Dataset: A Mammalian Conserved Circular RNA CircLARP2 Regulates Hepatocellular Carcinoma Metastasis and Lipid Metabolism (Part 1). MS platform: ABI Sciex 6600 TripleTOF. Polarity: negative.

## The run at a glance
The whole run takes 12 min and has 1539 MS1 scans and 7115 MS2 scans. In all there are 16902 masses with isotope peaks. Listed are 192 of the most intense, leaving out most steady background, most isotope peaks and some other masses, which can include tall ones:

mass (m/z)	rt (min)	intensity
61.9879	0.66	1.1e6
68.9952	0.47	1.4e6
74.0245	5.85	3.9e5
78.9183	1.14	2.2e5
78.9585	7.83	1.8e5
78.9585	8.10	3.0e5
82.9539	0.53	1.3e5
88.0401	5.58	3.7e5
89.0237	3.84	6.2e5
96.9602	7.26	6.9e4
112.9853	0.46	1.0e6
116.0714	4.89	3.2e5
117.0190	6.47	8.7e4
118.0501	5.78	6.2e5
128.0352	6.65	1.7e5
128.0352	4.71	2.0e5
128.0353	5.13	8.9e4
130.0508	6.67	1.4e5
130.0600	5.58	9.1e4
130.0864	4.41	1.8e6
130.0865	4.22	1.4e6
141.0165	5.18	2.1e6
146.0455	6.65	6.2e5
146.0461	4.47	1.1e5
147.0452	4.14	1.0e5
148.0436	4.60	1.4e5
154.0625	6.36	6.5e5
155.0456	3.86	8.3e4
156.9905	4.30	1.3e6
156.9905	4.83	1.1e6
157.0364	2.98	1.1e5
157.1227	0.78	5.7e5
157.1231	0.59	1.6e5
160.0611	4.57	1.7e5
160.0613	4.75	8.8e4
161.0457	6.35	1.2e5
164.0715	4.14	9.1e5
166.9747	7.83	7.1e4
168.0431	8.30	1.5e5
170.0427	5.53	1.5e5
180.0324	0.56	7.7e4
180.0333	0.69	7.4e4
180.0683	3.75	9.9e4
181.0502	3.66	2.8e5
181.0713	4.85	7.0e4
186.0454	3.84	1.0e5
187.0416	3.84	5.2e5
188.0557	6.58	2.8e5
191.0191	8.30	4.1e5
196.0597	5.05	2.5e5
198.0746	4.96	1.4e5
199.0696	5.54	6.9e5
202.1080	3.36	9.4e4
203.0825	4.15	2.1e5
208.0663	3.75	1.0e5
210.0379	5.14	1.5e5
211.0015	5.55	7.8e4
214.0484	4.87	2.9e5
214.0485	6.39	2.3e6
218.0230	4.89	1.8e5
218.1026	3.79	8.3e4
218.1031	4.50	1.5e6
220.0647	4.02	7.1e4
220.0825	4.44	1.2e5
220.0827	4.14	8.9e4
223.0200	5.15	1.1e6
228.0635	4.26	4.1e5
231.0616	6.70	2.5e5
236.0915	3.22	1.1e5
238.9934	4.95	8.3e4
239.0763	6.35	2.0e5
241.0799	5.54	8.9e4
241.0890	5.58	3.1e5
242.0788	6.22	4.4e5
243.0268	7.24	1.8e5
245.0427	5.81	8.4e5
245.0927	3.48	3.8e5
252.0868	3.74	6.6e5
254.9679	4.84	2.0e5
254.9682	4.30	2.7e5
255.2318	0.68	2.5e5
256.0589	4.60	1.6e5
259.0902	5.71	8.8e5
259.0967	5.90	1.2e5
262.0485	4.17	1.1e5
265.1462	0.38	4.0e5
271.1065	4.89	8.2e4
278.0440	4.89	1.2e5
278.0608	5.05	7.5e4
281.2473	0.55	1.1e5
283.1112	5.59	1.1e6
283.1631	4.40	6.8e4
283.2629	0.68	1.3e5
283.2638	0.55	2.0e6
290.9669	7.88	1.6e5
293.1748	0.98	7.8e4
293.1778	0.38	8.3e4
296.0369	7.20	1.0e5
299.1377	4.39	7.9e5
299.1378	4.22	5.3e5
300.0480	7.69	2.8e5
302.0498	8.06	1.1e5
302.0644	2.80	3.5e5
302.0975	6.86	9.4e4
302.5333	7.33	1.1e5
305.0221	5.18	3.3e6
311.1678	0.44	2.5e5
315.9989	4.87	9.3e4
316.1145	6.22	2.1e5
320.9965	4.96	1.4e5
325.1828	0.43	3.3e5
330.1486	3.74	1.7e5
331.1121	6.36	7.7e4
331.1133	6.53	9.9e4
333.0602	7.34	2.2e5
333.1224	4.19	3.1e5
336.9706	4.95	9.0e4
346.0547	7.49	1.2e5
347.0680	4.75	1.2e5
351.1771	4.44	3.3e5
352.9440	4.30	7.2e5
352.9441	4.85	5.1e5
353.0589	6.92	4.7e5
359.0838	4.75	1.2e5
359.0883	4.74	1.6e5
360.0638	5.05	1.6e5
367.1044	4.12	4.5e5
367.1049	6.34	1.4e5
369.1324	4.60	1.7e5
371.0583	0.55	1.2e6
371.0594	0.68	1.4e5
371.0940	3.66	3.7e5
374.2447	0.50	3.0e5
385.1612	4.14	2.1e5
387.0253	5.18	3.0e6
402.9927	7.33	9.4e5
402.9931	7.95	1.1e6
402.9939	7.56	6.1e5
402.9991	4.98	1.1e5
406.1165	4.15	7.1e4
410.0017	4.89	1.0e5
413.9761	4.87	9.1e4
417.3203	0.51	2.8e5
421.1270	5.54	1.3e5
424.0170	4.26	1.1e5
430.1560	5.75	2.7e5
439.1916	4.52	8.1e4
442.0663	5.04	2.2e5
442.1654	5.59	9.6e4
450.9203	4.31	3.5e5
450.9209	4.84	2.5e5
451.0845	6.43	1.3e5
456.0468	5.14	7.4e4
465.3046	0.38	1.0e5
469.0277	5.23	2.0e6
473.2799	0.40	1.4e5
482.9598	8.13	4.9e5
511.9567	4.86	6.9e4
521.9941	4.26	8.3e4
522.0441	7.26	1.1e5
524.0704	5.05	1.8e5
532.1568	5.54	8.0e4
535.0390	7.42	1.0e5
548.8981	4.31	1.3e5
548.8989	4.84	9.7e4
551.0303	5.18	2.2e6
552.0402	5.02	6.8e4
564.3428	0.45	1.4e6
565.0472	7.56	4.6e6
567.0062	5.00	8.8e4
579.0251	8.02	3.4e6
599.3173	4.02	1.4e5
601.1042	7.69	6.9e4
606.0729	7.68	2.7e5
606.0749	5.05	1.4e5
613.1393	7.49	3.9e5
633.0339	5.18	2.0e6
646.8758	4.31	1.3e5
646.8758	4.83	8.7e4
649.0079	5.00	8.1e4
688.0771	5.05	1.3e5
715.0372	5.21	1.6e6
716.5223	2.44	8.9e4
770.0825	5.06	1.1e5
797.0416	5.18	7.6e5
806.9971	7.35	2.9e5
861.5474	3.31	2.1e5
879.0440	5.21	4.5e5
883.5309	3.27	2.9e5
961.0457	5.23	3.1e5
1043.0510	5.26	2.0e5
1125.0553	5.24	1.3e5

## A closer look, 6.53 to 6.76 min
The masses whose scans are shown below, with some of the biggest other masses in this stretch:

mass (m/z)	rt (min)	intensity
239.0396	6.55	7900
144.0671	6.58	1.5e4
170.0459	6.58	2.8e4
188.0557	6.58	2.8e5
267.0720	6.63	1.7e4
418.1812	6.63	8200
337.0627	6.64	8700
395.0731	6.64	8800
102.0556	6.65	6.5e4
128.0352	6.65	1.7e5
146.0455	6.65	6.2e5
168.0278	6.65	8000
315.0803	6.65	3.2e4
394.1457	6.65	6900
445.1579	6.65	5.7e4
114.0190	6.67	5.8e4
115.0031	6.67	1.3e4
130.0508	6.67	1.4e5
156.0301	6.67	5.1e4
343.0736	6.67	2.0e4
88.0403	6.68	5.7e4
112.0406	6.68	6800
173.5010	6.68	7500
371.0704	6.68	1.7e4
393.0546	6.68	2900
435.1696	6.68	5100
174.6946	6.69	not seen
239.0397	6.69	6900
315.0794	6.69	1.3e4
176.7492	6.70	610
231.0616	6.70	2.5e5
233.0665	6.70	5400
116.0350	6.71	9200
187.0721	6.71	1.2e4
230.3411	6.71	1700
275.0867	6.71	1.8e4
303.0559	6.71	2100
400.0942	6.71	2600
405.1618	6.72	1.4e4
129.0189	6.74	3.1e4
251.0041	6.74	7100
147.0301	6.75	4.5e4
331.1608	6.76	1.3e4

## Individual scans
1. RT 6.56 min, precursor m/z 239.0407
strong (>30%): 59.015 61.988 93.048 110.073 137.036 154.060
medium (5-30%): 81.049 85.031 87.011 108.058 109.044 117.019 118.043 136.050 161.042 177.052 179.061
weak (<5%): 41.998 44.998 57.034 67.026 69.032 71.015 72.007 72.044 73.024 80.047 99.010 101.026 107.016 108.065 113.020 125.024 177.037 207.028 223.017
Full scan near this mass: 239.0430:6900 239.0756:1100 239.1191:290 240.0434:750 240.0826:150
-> Composition C7H11O9-; not identified further. This ion alone may not settle the call. Much of the strong signal is not assigned to this ion.

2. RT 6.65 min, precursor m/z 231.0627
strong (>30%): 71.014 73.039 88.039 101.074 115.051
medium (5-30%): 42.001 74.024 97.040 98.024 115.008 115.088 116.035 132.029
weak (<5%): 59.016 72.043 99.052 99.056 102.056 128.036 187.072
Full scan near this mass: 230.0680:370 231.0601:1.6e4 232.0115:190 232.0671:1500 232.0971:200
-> Composition C8H11N2O6-; not identified further.

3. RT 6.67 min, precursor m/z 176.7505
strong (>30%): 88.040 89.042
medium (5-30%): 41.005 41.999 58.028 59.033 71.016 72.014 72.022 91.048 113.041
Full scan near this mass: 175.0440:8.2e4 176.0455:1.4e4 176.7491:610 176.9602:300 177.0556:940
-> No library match. No confident formula. The spectrum may be mixed.

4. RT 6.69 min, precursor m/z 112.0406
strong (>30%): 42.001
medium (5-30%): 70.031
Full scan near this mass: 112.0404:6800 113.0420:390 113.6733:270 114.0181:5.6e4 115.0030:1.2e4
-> Best ion formula, uncertain: C5H6NO2-. May be an in-source fragment. Much of the strong signal is not assigned to this ion.

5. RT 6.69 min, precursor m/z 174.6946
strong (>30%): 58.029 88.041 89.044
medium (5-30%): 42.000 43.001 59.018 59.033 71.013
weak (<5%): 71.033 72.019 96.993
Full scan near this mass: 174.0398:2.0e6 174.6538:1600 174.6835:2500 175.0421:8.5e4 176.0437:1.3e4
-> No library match. No confident formula.

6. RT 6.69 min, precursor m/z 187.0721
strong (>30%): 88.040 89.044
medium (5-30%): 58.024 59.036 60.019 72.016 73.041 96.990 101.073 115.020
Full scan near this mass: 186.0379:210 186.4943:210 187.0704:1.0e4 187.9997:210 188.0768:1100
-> Composition C7H11N2O4-; not identified further. A better scan would help confirm this. Much of the strong signal is not assigned to this ion.

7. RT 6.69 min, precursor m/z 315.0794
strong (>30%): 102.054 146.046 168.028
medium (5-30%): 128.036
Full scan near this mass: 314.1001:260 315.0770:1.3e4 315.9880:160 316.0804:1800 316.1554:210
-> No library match. Candidate ion formulas, none certain: C8H19N4O5S2-, score 0.11.

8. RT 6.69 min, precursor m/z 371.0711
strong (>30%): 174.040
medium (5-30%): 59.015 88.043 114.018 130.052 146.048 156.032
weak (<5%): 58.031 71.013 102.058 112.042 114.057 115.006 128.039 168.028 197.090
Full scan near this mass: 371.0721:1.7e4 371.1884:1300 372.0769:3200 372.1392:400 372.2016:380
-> Best ion formula, uncertain: C12H14F3N2O8-. This ion alone may not settle the call. Confidence 0.67.
Fragment ions:
- m/z 174.040 C6H8NO5- loss of C6H6F3NO3
- m/z 156.032 C3H7FNO5-
- m/z 130.052 C5H8NO3-
- m/z 114.057 C5H8NO2-
- m/z 114.018 C2H3F3NO-
- m/z 59.015 C2H3O2-

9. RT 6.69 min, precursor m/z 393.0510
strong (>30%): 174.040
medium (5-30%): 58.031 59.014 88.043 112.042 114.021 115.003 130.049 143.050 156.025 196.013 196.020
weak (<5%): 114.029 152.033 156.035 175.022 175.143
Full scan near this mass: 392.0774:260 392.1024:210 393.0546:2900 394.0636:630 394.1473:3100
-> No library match. No confident formula. Small ions: 115.003 C4H3O4-, 59.014 C2H3O2-.

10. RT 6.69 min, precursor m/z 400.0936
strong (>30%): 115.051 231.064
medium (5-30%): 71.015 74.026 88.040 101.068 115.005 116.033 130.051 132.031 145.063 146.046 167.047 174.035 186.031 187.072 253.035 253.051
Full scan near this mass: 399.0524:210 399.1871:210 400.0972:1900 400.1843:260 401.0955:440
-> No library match. No confident formula. Small ions: 115.005 C4H3O4-, 88.040 C3H6NO2-, 74.026 C2H4NO2-, 71.015 C3H3O2-. Often a marker: 74.026 (glycinate); isomers are possible.

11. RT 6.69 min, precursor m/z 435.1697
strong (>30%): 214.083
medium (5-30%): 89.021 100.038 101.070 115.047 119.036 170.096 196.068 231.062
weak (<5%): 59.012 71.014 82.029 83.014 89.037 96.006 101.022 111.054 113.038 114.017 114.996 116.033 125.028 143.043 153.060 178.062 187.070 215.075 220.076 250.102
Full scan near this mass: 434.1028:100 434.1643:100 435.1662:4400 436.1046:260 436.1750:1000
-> C16H27N4O10-; most likely C16H28N4O10 as [M-H]-. No structure assigned. A better scan would help confirm this. Confidence 0.89.
Fragment ions:
- m/z 231.062 C8H11N2O6-
- m/z 214.083 C8H12N3O4-

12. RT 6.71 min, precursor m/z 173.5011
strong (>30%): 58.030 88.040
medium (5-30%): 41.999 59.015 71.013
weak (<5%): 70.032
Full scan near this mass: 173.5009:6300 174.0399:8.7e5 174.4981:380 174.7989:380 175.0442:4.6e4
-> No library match. No confident formula. The spectrum may be mixed.

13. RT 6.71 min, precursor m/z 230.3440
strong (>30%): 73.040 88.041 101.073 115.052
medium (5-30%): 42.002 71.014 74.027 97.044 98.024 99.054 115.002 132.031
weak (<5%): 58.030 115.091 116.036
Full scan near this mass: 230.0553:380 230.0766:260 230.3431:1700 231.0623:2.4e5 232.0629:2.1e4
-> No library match. No confident formula.

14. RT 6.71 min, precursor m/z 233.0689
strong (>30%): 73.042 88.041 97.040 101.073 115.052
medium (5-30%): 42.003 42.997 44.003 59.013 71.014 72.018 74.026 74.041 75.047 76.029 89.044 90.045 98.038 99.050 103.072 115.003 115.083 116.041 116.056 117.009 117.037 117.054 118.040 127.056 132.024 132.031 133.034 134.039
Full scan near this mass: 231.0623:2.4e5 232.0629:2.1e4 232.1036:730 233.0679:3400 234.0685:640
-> Best ion formula, uncertain: C8H11N2O6-. What was isolated is the M+2 isotope of that ion. Confidence 0.56.

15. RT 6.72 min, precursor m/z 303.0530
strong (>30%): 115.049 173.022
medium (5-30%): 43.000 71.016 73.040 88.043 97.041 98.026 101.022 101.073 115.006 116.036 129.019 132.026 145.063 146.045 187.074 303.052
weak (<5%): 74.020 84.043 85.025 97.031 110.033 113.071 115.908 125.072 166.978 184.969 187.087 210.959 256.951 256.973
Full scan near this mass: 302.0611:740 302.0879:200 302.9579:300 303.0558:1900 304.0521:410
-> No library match. No confident formula. Small ions: 101.073 C4H9N2O-, 97.041 C4H5N2O-, 73.040 C2H5N2O-.

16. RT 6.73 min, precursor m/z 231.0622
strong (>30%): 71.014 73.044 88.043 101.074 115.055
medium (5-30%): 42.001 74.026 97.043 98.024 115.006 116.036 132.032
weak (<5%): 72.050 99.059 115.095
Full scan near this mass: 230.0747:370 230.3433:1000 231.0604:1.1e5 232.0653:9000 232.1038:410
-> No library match. No confident formula. Small ions: 74.026 C2H4NO2-, 71.014 C3H3O2-. Often a marker: 74.026 (glycinate); isomers are possible.

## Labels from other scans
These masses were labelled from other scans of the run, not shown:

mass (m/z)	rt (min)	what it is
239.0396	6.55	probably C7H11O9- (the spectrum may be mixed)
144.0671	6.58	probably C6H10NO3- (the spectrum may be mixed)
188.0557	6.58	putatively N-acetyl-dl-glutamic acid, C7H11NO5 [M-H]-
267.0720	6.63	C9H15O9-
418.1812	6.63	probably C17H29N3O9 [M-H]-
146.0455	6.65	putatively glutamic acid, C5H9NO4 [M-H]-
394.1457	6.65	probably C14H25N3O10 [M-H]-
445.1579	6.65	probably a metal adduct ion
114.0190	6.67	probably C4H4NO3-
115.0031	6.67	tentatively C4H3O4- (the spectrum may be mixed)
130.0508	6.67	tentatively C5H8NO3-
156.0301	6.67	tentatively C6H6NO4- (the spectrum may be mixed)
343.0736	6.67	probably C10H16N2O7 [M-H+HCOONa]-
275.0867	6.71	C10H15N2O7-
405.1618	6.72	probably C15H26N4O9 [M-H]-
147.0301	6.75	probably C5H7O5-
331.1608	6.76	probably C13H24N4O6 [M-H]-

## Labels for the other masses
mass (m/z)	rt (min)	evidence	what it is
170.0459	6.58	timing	probably [M-H-H2O]- of the molecule that gives 188.0557 (putatively N-acetyl-dl-glutamic acid)
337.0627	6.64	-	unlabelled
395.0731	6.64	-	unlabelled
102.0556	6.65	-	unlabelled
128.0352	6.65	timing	probably [M-H-H2O]- of the molecule that gives 146.0455 (putatively glutamic acid)
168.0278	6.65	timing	probably [M+Na-2H]- of the molecule that gives 146.0455 (putatively glutamic acid)
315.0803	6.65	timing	probably [2M+Na-2H]- of the molecule that gives 146.0455 (putatively glutamic acid)
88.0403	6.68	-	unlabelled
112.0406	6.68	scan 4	tentatively C5H6NO2- (the spectrum may be mixed)
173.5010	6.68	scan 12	unlabelled
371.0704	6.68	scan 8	tentatively C12H14F3N2O8-
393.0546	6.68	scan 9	unlabelled
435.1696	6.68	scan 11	probably C16H28N4O10 [M-H]-
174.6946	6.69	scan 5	unlabelled
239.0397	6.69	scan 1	probably C7H11O9- (the spectrum may be mixed)
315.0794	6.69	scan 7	unlabelled
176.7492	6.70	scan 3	unlabelled
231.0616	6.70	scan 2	probably C8H11N2O6-
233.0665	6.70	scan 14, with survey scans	probably an isotope peak of 231.0616
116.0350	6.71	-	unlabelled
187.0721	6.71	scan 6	probably C7H11N2O4- (the spectrum may be mixed)
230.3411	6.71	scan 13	unlabelled
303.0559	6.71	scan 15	unlabelled
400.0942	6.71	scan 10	unlabelled
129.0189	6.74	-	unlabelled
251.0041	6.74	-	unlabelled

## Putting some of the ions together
- At 6.58 min, 2 masses probably come from one molecule, putatively N-acetyl-dl-glutamic acid (C7H11NO5): 188.0557 [M-H]- and 170.0459 [M-H-H2O]-.
- At 6.65 min, 4 masses probably come from one molecule, putatively glutamic acid (C5H9NO4): 146.0455 [M-H]-, 168.0278 [M+Na-2H]-, 128.0352 [M-H-H2O]- and 315.0803 [2M+Na-2H]-.